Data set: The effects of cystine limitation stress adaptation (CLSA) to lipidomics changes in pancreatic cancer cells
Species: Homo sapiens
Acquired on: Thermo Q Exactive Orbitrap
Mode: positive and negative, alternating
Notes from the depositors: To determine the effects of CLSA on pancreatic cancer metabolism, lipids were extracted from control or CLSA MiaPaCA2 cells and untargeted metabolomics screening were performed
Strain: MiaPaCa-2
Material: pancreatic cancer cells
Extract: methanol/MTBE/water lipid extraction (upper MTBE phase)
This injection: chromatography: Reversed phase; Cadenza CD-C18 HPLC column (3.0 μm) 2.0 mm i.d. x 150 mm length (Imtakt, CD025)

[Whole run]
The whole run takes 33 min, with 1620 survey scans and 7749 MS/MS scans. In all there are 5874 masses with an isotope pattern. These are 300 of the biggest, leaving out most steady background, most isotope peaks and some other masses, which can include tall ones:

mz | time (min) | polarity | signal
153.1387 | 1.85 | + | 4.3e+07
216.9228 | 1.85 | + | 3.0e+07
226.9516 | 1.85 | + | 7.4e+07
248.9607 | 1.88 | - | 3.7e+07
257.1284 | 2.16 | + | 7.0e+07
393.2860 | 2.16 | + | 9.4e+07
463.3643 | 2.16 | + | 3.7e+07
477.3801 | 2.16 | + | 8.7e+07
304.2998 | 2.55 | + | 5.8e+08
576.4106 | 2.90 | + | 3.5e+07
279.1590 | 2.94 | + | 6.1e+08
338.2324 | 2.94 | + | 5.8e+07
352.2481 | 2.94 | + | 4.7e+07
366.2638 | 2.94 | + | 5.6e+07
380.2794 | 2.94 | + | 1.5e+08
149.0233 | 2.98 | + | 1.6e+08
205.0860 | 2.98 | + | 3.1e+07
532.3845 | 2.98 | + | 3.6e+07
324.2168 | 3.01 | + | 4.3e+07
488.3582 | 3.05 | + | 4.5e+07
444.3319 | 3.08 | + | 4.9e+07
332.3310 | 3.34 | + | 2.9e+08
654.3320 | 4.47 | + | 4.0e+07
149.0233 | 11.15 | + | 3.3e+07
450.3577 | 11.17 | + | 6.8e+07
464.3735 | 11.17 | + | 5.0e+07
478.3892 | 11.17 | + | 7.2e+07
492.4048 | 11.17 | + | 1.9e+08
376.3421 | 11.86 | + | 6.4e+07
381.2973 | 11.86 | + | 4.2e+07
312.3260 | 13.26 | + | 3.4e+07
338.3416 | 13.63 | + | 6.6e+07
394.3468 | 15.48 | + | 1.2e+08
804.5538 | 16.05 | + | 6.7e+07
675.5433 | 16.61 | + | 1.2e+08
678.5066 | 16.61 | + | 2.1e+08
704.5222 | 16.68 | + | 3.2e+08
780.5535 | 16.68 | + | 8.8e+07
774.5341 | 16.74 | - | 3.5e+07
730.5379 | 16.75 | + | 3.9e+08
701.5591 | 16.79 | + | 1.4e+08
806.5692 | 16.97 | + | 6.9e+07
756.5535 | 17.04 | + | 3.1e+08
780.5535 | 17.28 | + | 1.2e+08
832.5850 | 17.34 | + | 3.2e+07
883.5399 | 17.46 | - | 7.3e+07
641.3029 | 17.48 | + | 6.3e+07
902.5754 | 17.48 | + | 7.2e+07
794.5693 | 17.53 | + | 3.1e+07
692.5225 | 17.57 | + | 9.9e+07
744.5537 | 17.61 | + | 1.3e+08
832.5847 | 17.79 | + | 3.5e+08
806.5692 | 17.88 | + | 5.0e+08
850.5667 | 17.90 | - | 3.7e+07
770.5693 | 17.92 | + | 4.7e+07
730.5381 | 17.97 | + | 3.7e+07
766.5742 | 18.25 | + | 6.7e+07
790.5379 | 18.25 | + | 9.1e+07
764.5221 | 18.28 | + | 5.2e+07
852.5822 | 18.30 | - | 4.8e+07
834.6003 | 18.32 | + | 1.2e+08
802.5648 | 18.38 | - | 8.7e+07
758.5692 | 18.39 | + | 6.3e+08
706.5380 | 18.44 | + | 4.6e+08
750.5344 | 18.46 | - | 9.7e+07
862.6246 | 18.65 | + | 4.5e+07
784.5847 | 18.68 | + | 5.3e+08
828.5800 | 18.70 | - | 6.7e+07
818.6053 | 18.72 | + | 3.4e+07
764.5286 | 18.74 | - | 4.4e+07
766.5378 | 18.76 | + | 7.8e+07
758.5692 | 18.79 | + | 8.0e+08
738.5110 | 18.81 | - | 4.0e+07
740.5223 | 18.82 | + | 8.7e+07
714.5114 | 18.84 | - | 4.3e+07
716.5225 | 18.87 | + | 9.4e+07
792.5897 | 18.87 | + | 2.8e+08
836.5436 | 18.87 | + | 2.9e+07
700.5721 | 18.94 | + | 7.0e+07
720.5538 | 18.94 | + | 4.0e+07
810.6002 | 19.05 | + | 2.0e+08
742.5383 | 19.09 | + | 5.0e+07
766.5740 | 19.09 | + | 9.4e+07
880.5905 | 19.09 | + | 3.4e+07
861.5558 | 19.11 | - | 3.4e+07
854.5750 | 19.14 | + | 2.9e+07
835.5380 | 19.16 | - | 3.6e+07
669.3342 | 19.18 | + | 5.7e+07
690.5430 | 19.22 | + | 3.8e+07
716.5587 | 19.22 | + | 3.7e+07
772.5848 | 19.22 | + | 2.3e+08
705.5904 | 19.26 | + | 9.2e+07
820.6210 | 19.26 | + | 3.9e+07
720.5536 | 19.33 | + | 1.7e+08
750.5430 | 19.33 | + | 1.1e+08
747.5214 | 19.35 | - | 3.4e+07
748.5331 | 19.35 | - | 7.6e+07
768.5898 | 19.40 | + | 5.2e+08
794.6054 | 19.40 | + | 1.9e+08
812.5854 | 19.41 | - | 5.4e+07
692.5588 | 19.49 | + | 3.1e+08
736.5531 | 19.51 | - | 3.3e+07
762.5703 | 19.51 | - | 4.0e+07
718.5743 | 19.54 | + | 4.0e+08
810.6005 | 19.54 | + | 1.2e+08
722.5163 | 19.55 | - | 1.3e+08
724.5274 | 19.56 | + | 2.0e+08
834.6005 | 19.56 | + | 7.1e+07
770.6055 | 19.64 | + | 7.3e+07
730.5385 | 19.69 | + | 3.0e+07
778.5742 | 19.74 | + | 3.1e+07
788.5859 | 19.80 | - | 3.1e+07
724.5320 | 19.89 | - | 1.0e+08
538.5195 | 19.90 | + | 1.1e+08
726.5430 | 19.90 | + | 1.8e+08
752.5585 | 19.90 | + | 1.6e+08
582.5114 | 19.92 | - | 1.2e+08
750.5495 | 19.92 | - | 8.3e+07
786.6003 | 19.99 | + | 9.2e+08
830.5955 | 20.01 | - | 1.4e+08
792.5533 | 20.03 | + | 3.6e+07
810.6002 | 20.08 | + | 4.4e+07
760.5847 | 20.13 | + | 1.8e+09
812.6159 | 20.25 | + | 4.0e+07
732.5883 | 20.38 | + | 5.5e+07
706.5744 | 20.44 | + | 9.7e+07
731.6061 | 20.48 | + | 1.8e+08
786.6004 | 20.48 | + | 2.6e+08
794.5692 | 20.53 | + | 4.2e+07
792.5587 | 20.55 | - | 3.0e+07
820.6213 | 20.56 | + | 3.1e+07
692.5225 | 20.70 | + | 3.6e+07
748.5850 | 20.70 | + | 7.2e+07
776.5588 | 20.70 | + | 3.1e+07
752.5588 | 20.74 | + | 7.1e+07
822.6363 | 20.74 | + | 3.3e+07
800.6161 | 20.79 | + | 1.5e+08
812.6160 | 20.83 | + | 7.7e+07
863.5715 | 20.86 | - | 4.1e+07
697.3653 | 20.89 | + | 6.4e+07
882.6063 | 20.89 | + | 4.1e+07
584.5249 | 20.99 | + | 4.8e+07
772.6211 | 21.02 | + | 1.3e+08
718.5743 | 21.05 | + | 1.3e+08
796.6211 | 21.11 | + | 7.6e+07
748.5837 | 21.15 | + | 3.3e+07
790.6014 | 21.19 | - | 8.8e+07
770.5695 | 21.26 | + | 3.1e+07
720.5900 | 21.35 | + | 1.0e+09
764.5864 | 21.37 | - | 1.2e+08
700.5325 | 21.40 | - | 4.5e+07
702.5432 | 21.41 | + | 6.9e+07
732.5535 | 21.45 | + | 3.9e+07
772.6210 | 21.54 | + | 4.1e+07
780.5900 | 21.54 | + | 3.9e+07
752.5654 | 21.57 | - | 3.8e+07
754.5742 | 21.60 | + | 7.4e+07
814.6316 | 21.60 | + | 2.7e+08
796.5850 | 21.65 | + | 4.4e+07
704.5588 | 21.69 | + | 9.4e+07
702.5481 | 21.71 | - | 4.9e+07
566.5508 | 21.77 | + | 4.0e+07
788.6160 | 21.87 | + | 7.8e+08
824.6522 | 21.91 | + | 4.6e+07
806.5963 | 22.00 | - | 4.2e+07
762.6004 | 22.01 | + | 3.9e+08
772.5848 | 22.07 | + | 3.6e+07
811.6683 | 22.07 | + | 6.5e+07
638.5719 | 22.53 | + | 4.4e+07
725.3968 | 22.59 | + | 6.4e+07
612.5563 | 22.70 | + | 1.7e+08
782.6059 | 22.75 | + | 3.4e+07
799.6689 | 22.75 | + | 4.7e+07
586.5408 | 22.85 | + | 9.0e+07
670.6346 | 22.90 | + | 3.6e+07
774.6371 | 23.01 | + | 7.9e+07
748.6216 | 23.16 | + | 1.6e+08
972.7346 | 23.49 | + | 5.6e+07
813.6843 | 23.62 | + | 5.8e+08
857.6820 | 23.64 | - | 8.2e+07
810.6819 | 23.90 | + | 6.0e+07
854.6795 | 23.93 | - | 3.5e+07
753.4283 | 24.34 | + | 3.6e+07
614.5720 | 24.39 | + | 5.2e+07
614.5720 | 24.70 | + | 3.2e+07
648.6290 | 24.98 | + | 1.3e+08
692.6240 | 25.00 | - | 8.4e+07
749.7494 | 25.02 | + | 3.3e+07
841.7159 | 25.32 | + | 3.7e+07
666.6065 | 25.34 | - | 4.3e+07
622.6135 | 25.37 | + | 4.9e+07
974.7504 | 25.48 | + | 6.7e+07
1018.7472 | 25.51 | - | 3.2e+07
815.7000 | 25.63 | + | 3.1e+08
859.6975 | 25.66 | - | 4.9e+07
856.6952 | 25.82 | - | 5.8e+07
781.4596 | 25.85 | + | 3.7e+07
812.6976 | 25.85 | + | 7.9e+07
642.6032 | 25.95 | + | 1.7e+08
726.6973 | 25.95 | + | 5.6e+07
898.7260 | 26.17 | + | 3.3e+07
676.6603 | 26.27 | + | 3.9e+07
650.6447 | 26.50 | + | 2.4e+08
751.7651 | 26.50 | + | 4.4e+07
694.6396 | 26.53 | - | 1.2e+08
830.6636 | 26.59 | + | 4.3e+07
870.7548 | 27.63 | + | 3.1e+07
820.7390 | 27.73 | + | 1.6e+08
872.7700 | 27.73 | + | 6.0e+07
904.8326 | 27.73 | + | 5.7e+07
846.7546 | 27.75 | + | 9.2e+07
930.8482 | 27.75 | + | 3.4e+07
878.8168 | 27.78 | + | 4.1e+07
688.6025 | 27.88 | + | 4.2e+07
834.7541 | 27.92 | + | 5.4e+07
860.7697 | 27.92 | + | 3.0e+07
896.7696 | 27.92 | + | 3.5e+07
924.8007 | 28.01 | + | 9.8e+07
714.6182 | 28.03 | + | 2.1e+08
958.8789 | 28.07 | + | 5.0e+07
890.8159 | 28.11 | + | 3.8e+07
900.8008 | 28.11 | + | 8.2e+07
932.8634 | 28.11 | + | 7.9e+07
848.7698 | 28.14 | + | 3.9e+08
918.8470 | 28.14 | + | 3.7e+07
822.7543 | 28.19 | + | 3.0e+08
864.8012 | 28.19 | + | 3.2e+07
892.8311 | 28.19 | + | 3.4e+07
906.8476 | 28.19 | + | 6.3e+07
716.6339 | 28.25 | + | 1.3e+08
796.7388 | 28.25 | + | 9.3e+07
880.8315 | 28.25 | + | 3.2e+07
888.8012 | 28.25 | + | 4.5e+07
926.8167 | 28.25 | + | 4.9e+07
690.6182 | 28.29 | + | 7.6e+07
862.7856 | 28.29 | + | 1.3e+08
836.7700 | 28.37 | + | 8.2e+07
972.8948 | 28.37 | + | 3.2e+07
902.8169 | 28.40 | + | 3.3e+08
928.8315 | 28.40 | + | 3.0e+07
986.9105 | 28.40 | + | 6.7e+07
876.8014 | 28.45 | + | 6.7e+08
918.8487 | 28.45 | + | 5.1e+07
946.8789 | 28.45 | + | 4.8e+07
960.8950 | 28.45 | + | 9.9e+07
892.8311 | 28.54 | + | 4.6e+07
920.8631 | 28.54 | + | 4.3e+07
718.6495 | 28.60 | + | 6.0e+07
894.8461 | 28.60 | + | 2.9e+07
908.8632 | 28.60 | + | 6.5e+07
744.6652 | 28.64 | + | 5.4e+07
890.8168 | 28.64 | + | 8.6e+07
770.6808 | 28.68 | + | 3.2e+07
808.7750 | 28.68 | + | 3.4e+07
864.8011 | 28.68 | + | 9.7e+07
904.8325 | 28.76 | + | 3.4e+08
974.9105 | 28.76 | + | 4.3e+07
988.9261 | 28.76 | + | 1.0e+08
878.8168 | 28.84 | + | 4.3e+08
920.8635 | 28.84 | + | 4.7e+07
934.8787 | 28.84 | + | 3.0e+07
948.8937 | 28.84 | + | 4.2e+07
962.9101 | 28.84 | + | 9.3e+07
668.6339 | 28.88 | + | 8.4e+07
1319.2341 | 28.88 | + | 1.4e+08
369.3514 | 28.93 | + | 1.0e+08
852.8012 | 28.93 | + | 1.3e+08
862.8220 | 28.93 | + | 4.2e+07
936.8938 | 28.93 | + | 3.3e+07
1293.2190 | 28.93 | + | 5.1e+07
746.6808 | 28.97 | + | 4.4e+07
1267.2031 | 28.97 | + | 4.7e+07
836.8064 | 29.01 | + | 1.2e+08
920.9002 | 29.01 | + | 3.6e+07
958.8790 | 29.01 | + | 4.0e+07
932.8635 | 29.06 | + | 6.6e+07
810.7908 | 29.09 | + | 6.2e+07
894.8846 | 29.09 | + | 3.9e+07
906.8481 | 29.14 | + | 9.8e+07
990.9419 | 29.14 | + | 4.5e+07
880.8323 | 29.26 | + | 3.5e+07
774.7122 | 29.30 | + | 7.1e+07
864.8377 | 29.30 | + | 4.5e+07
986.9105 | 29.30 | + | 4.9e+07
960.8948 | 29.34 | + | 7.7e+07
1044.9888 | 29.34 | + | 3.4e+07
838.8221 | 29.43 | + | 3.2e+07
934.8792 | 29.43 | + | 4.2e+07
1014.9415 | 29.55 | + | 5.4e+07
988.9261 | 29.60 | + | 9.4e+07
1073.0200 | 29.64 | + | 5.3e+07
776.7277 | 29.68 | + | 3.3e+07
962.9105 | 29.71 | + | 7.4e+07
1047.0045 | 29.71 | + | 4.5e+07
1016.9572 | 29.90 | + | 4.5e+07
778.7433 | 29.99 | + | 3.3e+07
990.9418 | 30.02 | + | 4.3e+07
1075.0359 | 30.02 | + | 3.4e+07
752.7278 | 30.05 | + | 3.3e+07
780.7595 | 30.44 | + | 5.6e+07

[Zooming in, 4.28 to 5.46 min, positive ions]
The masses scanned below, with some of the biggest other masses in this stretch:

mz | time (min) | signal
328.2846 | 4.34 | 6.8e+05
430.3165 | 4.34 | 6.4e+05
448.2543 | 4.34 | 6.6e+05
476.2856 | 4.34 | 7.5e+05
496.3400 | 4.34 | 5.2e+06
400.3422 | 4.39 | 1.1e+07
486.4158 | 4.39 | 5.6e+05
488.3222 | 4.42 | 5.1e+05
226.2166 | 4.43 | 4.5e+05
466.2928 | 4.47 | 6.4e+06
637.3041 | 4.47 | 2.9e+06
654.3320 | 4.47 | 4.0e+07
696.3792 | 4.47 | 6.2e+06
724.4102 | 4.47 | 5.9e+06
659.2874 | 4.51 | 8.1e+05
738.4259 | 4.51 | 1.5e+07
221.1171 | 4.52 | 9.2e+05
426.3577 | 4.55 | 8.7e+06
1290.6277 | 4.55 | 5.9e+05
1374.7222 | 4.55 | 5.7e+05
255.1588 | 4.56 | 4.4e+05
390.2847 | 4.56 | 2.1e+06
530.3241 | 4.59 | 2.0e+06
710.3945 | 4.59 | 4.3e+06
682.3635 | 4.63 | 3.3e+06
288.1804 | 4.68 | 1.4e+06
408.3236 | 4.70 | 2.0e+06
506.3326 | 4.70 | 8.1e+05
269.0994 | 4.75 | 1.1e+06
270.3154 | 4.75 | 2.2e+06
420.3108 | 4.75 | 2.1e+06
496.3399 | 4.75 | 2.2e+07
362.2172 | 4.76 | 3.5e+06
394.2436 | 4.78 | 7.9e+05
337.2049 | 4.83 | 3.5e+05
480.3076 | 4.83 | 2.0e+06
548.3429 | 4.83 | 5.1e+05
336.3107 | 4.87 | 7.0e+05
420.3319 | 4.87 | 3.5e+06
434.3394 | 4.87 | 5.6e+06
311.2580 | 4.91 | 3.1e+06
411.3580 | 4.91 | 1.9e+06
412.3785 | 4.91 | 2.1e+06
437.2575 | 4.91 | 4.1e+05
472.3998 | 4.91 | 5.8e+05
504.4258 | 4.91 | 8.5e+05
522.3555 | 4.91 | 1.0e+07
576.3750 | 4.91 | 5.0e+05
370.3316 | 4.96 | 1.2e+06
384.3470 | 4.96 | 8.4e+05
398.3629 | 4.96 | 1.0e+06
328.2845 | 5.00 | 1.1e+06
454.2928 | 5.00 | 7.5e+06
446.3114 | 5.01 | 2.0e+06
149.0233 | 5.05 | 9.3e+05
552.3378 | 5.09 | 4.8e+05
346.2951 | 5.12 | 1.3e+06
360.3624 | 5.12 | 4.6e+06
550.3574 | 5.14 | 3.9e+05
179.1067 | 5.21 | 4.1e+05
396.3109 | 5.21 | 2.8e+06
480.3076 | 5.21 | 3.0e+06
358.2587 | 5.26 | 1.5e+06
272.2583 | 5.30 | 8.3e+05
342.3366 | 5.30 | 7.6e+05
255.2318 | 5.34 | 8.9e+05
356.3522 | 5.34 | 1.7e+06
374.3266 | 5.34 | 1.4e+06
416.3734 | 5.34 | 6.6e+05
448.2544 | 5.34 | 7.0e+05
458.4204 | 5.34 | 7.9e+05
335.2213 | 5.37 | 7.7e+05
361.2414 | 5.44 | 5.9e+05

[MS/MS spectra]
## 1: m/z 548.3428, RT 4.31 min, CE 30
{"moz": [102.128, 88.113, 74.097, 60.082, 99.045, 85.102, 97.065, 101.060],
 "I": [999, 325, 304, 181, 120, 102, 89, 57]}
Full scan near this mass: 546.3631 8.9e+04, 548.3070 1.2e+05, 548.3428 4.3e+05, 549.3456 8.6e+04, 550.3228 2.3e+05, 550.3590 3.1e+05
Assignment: Ranked ion formulas (unconfirmed): C27H50NO10+ 0.76. Under C27H50NO10+: peaks explained: 101.060 C5H9O2+, 99.045 C5H7O2+, 97.065 C6H9O+, 85.102 C6H13+. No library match.

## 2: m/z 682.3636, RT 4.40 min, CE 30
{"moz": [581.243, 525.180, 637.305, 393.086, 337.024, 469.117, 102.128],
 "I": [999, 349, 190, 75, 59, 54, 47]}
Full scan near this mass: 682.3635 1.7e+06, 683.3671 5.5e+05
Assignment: Losses from the precursor: C2H7N to 637.305. Ranked ion formulas (unconfirmed): C44H48N3O4+ 0.17. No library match.

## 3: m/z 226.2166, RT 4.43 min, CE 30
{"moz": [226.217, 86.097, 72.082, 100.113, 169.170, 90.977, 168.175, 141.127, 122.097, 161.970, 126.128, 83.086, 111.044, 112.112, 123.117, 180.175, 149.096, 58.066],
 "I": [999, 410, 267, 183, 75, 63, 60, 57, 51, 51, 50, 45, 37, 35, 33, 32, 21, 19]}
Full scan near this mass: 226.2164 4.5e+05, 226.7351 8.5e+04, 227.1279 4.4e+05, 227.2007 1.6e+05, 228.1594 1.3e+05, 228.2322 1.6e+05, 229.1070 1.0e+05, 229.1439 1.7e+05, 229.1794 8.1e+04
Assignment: C14H28NO+; most likely C14H27NO as [M+H]+. No structure assigned. Estimated probability 0.72.
Annotated peaks: 58.066: C3H8N+; 72.082: C4H10N+; 83.086: C6H11+; 86.097: C5H12N+; 100.113: C6H14N+; 112.112: C7H14N+; 122.097: C8H12N+; 123.117: C9H15+; 126.128: C8H16N+; 141.127: C9H17O+; 168.175: C11H22N+; 180.175: C12H22N+; 226.217: precursor

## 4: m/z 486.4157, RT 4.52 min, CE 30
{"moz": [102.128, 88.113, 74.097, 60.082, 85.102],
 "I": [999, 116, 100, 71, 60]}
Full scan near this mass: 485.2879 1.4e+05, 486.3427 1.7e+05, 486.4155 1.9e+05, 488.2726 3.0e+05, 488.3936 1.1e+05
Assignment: Small ions: 102.128 C6H16N+, 88.113 C5H14N+, 85.102 C6H13+, 74.097 C4H12N+. Ranked ion formulas (unconfirmed): C28H56NO5+ 0.89. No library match.

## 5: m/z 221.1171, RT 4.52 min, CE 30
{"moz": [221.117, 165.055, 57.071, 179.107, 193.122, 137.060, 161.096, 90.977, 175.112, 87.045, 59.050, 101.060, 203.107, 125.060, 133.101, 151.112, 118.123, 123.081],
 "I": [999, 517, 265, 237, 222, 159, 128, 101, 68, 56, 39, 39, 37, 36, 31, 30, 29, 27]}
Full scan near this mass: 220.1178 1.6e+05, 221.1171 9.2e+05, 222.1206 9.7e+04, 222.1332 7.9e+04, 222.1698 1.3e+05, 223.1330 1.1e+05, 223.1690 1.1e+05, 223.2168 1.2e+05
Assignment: C13H17O3+; most likely C13H16O3 as [M+H]+. No structure assigned. Estimated probability 0.80.
Annotated peaks: 57.071: C4H9+; 59.050: C3H7O+; 87.045: C4H7O2+; 101.060: C5H9O2+; 123.081: C8H11O+; 125.060: C7H9O2+; 133.101: C10H13+; 137.060: C8H9O2+; 151.112: C10H15O+; 161.096: C11H13O+; 165.055: C9H9O3+; 175.112: C12H15O+; 179.107: C11H15O2+; 193.122: C12H17O2+; 203.107: C13H15O2+; 221.117: precursor

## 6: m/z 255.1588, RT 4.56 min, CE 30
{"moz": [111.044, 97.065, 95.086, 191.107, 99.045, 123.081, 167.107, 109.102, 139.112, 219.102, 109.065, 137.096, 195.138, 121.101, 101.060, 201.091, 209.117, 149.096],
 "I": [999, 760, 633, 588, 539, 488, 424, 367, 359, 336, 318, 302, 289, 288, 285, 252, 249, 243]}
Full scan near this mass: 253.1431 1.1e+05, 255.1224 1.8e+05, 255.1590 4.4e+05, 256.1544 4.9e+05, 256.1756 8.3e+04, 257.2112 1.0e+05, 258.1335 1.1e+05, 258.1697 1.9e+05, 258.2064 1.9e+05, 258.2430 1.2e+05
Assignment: C14H23O4+; most likely C14H22O4 as [M+H]+. No structure assigned. Estimated probability 0.78.
Annotated peaks: 95.086: C7H11+; 97.065: C6H9O+; 99.045: C5H7O2+; 101.060: C5H9O2+; 109.065: C7H9O+; 109.102: C8H13+; 111.044: C6H7O2+; 121.101: C9H13+; 123.081: C8H11O+; 137.096: C9H13O+; 139.112: C9H15O+; 149.096: C10H13O+; 167.107: C10H15O2+; 191.107: C12H15O2+; 195.138: C12H19O2+; 209.117: C12H17O3+

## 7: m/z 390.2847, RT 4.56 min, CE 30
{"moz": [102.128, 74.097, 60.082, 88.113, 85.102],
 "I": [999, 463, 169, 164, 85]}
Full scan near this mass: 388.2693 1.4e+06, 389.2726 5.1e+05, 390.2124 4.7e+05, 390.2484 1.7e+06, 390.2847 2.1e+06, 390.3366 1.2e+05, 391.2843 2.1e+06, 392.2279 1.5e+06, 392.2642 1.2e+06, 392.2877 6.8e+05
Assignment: Small ions: 102.128 C6H16N+, 88.113 C5H14N+, 85.102 C6H13+, 74.097 C4H12N+. No confident formula. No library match. The spectrum may be mixed.

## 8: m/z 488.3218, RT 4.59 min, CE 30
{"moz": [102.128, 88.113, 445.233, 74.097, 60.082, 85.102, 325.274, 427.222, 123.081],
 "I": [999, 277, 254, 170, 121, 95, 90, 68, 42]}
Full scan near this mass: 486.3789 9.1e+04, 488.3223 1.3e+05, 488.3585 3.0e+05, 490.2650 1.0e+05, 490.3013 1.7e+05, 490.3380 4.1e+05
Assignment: Ranked ion formulas (unconfirmed): C25H46NO8+ 0.61. Under C25H46NO8+: peaks explained: 325.274 C20H37O3+, 123.081 C8H11O+, 85.102 C6H13+. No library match. The spectrum may be mixed.

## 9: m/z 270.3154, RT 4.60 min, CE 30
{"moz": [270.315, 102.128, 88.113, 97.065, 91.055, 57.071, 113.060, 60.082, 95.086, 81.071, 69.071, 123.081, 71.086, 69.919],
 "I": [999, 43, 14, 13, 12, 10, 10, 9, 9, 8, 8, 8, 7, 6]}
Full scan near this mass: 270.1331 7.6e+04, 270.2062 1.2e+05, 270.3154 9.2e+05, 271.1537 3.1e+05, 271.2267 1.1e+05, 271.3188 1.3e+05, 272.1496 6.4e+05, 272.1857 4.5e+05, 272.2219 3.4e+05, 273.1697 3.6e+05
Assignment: Ion formula probably C18H40N+. Estimated probability 0.90.
Annotated peaks: 57.071: C4H9+; 69.071: C5H9+; 71.086: C5H11+; 270.315: precursor

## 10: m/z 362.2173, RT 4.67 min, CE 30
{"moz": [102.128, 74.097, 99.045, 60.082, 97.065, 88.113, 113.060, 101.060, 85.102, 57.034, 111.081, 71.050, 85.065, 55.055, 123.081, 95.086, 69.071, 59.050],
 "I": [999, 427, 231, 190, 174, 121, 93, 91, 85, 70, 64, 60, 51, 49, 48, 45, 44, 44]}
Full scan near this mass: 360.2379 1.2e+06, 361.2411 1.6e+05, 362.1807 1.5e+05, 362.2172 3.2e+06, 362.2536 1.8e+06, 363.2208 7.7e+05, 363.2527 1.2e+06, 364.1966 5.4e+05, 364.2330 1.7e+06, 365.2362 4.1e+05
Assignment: Ion formula probably C17H32NO7+. Estimated probability 0.88.
Annotated peaks: 55.055: C4H7+; 57.034: C3H5O+; 59.050: C3H7O+; 69.071: C5H9+; 71.050: C4H7O+; 85.065: C5H9O+; 85.102: C6H13+; 95.086: C7H11+; 97.065: C6H9O+; 99.045: C5H7O2+; 101.060: C5H9O2+; 111.081: C7H11O+; 113.060: C6H9O2+; 123.081: C8H11O+

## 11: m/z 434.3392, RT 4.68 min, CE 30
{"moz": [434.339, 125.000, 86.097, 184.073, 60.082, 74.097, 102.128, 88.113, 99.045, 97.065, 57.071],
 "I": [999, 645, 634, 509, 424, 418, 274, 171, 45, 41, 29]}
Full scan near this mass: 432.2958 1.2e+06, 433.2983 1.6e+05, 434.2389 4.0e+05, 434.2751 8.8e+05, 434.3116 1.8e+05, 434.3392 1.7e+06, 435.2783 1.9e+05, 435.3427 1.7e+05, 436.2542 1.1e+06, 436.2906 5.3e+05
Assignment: C23H49NO4P+; most likely C23H48NO4P as [M+H]+. No structure assigned. Estimated probability 0.83. Likely class: Organonitrogen compounds.
Candidates for C23H48NO4P [M+H]+, with the chance of each: oleylphosphocholine, CCCCCCCCC=CCCCCCCCCOP(=O)([O-])OCC[N+](C)(C)C (0.15); not listed (0.85)
Annotated peaks: 57.071: C4H9+; 60.082: C3H10N+; 74.097: C4H12N+; 86.097: C5H12N+; 88.113: C5H14N+; 97.065: C6H9O+; 102.128: C6H16N+; 125.000: C2H6O4P+; 184.073: C5H15NO4P+; 434.339: precursor

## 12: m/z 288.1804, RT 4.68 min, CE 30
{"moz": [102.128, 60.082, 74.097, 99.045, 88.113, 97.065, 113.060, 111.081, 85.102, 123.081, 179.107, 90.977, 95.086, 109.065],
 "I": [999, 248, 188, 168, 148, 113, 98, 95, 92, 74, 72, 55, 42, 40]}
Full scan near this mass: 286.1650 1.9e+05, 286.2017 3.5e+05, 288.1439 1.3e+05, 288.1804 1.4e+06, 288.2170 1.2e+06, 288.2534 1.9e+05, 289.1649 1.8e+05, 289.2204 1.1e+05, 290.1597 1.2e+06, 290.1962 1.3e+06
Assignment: Ion formula probably C14H26NO5+. Estimated probability 0.85. The spectrum may be mixed.
Annotated peaks: 85.102: C6H13+; 95.086: C7H11+; 97.065: C6H9O+; 99.045: C5H7O2+; 109.065: C7H9O+; 111.081: C7H11O+; 113.060: C6H9O2+; 123.081: C8H11O+; 179.107: C11H15O2+

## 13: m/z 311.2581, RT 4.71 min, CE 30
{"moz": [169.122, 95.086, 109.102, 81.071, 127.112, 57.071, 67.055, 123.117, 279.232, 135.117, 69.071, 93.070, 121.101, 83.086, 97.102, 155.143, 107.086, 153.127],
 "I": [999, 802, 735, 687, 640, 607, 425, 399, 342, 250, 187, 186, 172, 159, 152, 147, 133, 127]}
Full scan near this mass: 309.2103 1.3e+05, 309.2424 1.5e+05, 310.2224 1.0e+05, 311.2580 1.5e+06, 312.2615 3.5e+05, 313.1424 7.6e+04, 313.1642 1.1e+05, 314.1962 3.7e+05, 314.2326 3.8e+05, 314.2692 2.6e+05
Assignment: Likely the lipid FA 18:2;O methyl ester (C19H34O3, [M+H]+). Estimated probability 0.76.
Annotated peaks: 57.071: C4H9+; 67.055: C5H7+; 69.071: C5H9+; 81.071: C6H9+; 83.086: C6H11+; 93.070: C7H9+; 95.086: C7H11+; 97.102: C7H13+; 107.086: C8H11+; 109.102: C8H13+; 121.101: C9H13+; 123.117: C9H15+; 127.112: C8H15O+; 135.117: C10H15+; 153.127: C10H17O+; 155.143: C10H19O+; 169.122: C10H17O2+; 279.232: C18H31O2+

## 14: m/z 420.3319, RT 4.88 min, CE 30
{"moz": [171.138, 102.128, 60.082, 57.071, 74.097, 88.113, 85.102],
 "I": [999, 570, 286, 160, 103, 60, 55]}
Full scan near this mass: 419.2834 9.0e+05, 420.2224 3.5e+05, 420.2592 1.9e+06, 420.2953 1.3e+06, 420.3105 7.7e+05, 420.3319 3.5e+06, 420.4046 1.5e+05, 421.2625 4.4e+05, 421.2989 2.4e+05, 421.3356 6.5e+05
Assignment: Ion formula probably C22H46NO6+. Estimated probability 0.63. The spectrum may be mixed.
Annotated peaks: 57.071: C4H9+; 85.102: C6H13+; 171.138: C10H19O2+

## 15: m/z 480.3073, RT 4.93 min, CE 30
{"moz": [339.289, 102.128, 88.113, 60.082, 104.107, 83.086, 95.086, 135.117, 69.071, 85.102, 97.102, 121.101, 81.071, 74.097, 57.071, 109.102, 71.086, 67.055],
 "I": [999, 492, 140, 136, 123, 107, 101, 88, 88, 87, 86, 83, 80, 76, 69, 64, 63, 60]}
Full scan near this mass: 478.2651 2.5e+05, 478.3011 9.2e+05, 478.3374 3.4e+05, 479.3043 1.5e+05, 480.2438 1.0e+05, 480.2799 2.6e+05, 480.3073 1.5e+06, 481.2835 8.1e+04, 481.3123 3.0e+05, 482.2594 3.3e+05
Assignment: Ion formula probably C23H47NO7P+. Estimated probability 0.74.
Annotated peaks: 57.071: C4H9+; 60.082: C3H10N+; 67.055: C5H7+; 69.071: C5H9+; 71.086: C5H11+; 74.097: C4H12N+; 81.071: C6H9+; 83.086: C6H11+; 85.102: C6H13+; 88.113: C5H14N+; 95.086: C7H11+; 97.102: C7H13+; 102.128: C6H16N+; 104.107: C5H14NO+; 109.102: C8H13+; 121.101: C9H13+; 135.117: C10H15+; 339.289: C21H39O3+

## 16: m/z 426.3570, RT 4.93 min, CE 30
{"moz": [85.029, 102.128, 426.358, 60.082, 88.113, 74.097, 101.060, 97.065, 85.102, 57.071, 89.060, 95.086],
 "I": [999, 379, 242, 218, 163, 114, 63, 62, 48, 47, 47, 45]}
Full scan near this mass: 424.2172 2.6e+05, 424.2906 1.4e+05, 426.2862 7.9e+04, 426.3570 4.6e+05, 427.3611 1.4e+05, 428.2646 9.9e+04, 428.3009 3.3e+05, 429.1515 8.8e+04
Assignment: Level 3: C25H47NO4 | [M+H]+ | CAR 18:1 or isomer.
Annotated peaks: 57.071: C4H9+; 60.082: C3H10N+; 85.029: C4H5O2+; 95.086: C7H11+; 426.358: precursor

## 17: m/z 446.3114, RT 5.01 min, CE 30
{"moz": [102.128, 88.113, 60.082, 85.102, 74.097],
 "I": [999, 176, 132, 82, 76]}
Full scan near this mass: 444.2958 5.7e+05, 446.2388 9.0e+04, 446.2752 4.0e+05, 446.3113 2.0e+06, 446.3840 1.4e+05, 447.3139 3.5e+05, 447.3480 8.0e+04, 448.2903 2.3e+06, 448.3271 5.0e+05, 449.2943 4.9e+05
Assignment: Ranked ion formulas (unconfirmed): C23H44NO7+ 0.89. If right, neutral C23H43NO7, [M+H]+. Under C23H44NO7+: fragment formulas: 102.128 C6H16N+, 88.113 C5H14N+, 85.102 C6H13+, 74.097 C4H12N+, 60.082 C3H10N+. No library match.

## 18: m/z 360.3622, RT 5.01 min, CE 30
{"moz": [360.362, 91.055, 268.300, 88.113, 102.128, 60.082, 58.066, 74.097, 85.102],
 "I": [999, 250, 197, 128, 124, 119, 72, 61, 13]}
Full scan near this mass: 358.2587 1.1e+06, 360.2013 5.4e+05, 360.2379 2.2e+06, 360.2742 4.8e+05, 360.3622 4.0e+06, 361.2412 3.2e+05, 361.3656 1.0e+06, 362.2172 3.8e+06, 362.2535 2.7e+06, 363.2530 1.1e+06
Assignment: [M]+ of C25H46N; probably Cetalkonium, CCCCCCCCCCCCCCCC[N+](C)(C)Cc1ccccc1 or a near isomer. Estimated probability 0.89.
Annotated peaks: 58.066: C3H8N+; 60.082: C3H10N+; 74.097: C4H12N+; 85.102: C6H13+; 88.113: C5H14N+; 91.055: C7H7+; 102.128: C6H16N+; 268.300: C18H38N+; 360.362: precursor

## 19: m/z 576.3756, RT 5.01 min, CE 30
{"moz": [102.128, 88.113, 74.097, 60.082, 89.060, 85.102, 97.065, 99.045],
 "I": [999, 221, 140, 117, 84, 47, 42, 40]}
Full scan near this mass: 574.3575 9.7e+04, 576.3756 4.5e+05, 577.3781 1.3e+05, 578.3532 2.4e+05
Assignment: Ranked ion formulas (unconfirmed): C29H54NO10+ 0.51. Under C29H54NO10+: assigned ions: 99.045 C5H7O2+, 97.065 C6H9O+, 89.060 C4H9O2+, 85.102 C6H13+. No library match.

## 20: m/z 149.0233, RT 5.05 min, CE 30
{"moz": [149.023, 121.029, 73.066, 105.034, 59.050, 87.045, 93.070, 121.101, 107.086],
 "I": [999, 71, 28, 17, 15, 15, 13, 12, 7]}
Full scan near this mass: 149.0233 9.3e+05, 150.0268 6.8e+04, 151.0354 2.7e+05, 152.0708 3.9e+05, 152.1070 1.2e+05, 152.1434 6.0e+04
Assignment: Ion formula C8H5O3+; adduct and structure open. This scan alone may not settle the call.

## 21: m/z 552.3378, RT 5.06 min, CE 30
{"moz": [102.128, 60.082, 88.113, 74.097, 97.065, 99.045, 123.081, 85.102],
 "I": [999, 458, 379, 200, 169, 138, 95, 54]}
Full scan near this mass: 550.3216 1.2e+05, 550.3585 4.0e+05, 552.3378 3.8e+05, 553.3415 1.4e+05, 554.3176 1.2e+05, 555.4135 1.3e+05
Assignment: Small ions: 123.081 C8H11O+, 102.128 C6H16N+, 99.045 C5H7O2+, 97.065 C6H9O+, 88.113 C5H14N+, 85.102 C6H13+, 74.097 C4H12N+. No confident formula. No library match.

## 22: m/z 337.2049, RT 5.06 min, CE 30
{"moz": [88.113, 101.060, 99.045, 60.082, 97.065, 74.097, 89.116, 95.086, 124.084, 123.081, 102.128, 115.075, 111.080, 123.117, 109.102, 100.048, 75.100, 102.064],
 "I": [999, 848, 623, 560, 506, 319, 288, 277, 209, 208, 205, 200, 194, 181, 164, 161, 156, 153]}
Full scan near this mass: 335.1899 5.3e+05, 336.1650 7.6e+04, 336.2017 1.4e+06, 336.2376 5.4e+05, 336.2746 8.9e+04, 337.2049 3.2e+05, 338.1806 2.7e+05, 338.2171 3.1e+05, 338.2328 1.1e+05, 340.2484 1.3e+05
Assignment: Small ions: 123.117 C9H15+, 123.081 C8H11O+, 115.075 C6H11O2+, 111.080 C7H11O+, 109.102 C8H13+, 102.128 C6H16N+, 101.060 C5H9O2+, 99.045 C5H7O2+, 97.065 C6H9O+, 95.086 C7H11+, 88.113 C5H14N+, 74.097 C4H12N+. No confident formula. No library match.

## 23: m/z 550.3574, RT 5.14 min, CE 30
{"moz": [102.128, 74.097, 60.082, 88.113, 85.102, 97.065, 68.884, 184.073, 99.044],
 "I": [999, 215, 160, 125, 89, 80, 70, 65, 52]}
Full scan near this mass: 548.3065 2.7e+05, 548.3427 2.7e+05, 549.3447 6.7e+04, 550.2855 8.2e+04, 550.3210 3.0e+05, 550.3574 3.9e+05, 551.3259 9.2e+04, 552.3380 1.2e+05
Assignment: Small ions: 102.128 C6H16N+, 99.044 C5H7O2+, 97.065 C6H9O+, 88.113 C5H14N+, 85.102 C6H13+, 74.097 C4H12N+. Ranked ion formulas (unconfirmed): C27H52NO10+ 0.25. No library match.

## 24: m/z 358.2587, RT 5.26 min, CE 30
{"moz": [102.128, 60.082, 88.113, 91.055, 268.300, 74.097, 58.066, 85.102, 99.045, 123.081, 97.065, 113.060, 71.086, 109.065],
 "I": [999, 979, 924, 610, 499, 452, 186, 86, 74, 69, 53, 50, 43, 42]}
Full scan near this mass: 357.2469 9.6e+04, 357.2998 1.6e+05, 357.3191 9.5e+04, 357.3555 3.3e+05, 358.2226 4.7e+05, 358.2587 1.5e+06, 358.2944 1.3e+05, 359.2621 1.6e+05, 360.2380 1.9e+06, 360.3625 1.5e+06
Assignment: Ion formula probably C19H36NO5+. Estimated probability 0.79.
Annotated peaks: 58.066: C3H8N+; 60.082: C3H10N+; 71.086: C5H11+; 74.097: C4H12N+; 85.102: C6H13+; 88.113: C5H14N+; 91.055: C7H7+; 97.065: C6H9O+; 99.045: C5H7O2+; 102.128: C6H16N+; 109.065: C7H9O+; 113.060: C6H9O2+; 123.081: C8H11O+

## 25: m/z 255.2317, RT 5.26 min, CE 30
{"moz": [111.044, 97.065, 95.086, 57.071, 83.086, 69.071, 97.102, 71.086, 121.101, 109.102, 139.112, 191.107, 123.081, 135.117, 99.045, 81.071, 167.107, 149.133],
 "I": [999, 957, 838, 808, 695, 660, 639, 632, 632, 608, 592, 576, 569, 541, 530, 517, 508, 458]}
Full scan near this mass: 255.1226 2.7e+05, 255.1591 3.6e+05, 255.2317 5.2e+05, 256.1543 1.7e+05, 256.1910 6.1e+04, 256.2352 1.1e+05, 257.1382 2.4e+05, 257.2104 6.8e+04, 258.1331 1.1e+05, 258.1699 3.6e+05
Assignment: Ion formula C16H31O2+; adduct and structure open. Estimated probability 1.00. The spectrum may be mixed.
Annotated peaks: 57.071: C4H9+; 69.071: C5H9+; 71.086: C5H11+; 81.071: C6H9+; 83.086: C6H11+; 95.086: C7H11+; 97.065: C6H9O+; 97.102: C7H13+; 99.045: C5H7O2+; 109.102: C8H13+; 121.101: C9H13+; 123.081: C8H11O+; 135.117: C10H15+; 139.112: C9H15O+

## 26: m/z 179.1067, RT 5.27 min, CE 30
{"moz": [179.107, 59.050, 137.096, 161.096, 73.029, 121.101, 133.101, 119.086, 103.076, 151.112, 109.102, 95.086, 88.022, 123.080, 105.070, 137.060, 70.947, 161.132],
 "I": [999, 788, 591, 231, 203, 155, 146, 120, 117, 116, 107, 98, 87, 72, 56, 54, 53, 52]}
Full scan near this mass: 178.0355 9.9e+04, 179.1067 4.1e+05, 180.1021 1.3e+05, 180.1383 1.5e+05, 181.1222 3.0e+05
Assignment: C11H15O2+; most likely C11H14O2 as [M+H]+. No structure assigned. Estimated probability 0.81.
Annotated peaks: 59.050: C3H7O+; 73.029: C3H5O2+; 95.086: C7H11+; 103.076: C5H11O2+; 105.070: C8H9+; 109.102: C8H13+; 119.086: C9H11+; 121.101: C9H13+; 123.080: C8H11O+; 133.101: C10H13+; 137.060: C8H9O2+; 137.096: C9H13O+; 151.112: C10H15O+; 161.096: C11H13O+; 179.107: precursor

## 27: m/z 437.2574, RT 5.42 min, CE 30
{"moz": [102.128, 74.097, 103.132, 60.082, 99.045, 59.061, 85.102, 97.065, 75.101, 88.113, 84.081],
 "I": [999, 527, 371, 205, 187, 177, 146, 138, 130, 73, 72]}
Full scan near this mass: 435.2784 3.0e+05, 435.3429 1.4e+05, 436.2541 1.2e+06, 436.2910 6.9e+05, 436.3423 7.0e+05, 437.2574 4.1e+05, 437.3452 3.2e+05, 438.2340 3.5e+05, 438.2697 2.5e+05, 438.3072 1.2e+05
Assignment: Small ions: 102.128 C6H16N+, 99.045 C5H7O2+, 97.065 C6H9O+, 88.113 C5H14N+, 85.102 C6H13+, 84.081 C5H10N+, 74.097 C4H12N+. No confident formula. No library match.

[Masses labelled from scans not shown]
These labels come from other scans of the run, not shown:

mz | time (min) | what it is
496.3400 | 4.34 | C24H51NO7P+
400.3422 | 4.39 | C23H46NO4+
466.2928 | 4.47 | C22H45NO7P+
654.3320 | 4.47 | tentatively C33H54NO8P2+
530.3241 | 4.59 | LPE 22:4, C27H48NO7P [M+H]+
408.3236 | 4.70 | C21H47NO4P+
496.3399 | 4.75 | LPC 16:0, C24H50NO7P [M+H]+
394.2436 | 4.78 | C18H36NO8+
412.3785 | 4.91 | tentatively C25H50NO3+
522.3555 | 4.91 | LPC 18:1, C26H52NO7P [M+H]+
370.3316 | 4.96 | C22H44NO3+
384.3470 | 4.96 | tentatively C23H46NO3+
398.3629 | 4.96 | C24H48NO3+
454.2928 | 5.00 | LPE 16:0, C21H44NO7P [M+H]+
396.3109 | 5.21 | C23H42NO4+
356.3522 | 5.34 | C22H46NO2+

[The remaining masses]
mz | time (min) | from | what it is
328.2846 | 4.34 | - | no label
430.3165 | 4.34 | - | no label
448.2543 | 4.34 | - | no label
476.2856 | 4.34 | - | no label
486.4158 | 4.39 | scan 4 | no label
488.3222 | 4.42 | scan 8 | no label
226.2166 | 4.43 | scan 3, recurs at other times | probably C14H27NO [M+H]+ (perhaps background, or a peak's tail)
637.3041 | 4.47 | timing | probably [M+H]+ of the molecule that gives 654.3320 (tentatively C33H50O8P2)
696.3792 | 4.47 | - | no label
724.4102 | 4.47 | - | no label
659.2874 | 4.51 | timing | probably [M+Na]+ of the molecule that gives 654.3320 (tentatively C33H50O8P2)
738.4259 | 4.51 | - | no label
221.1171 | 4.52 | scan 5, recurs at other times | probably C13H16O3 [M+H]+ (perhaps background, or a peak's tail)
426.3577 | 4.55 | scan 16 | tentatively CAR 18:1 or an isomer, C25H47NO4 [M+H]+
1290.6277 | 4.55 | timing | probably [2M+NH4]+ of the molecule that gives 654.3320 (tentatively C33H50O8P2)
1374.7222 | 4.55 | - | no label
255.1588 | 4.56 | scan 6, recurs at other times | probably C14H22O4 [M+H]+ (perhaps background, or a peak's tail)
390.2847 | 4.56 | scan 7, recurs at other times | no label (perhaps background, or a peak's tail)
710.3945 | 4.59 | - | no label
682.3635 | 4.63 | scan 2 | no label
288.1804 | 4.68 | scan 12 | tentatively C14H26NO5+ (the spectrum may be mixed)
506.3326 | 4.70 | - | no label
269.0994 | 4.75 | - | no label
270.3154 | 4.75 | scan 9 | tentatively C18H40N+
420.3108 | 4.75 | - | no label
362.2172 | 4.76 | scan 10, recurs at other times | tentatively C17H32NO7+ (perhaps background, or a peak's tail)
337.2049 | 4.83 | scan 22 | no label
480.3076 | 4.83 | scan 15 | tentatively C23H47NO7P+
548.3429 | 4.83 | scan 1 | no label
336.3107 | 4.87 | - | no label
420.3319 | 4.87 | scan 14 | tentatively C22H46NO6+ (the spectrum may be mixed)
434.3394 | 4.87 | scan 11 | probably C23H48NO4P [M+H]+
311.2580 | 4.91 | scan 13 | likely FA 18:2;O methyl ester, C19H34O3 [M+H]+
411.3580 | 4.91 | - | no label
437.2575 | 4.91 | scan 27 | no label
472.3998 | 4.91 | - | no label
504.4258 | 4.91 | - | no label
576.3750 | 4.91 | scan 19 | no label
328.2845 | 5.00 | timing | probably [M+NH4]+ of the molecule that gives 311.2580 (likely FA 18:2;O methyl ester)
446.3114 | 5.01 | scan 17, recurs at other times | no label (perhaps background, or a peak's tail)
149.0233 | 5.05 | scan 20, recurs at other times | probably C8H5O3+ (perhaps background, or a peak's tail)
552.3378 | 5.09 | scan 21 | no label
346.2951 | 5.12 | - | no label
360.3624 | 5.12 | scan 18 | likely Cetalkonium or an isomer, C25H46N [M]+, usually a lab contaminant
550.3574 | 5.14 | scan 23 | no label
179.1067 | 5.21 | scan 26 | probably C11H14O2 [M+H]+
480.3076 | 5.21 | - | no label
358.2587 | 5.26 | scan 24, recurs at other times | tentatively C19H36NO5+ (perhaps background, or a peak's tail)
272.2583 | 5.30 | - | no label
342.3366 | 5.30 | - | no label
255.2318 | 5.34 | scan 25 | C16H31O2+ (the spectrum may be mixed)
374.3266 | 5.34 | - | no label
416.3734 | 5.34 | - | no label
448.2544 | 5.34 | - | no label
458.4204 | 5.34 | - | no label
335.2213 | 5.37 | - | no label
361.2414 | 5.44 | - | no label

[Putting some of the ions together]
- At 4.47 min, 4 masses probably come from one molecule, C33H50O8P2: 654.3320 [M+NH4]+, 637.3041 [M+H]+, 659.2874 [M+Na]+ and 1290.6277 [2M+NH4]+.
- At 4.91 min, 2 masses probably come from one molecule, likely FA 18:2;O methyl ester (C19H34O3): 311.2580 [M+H]+ and 328.2845 [M+NH4]+.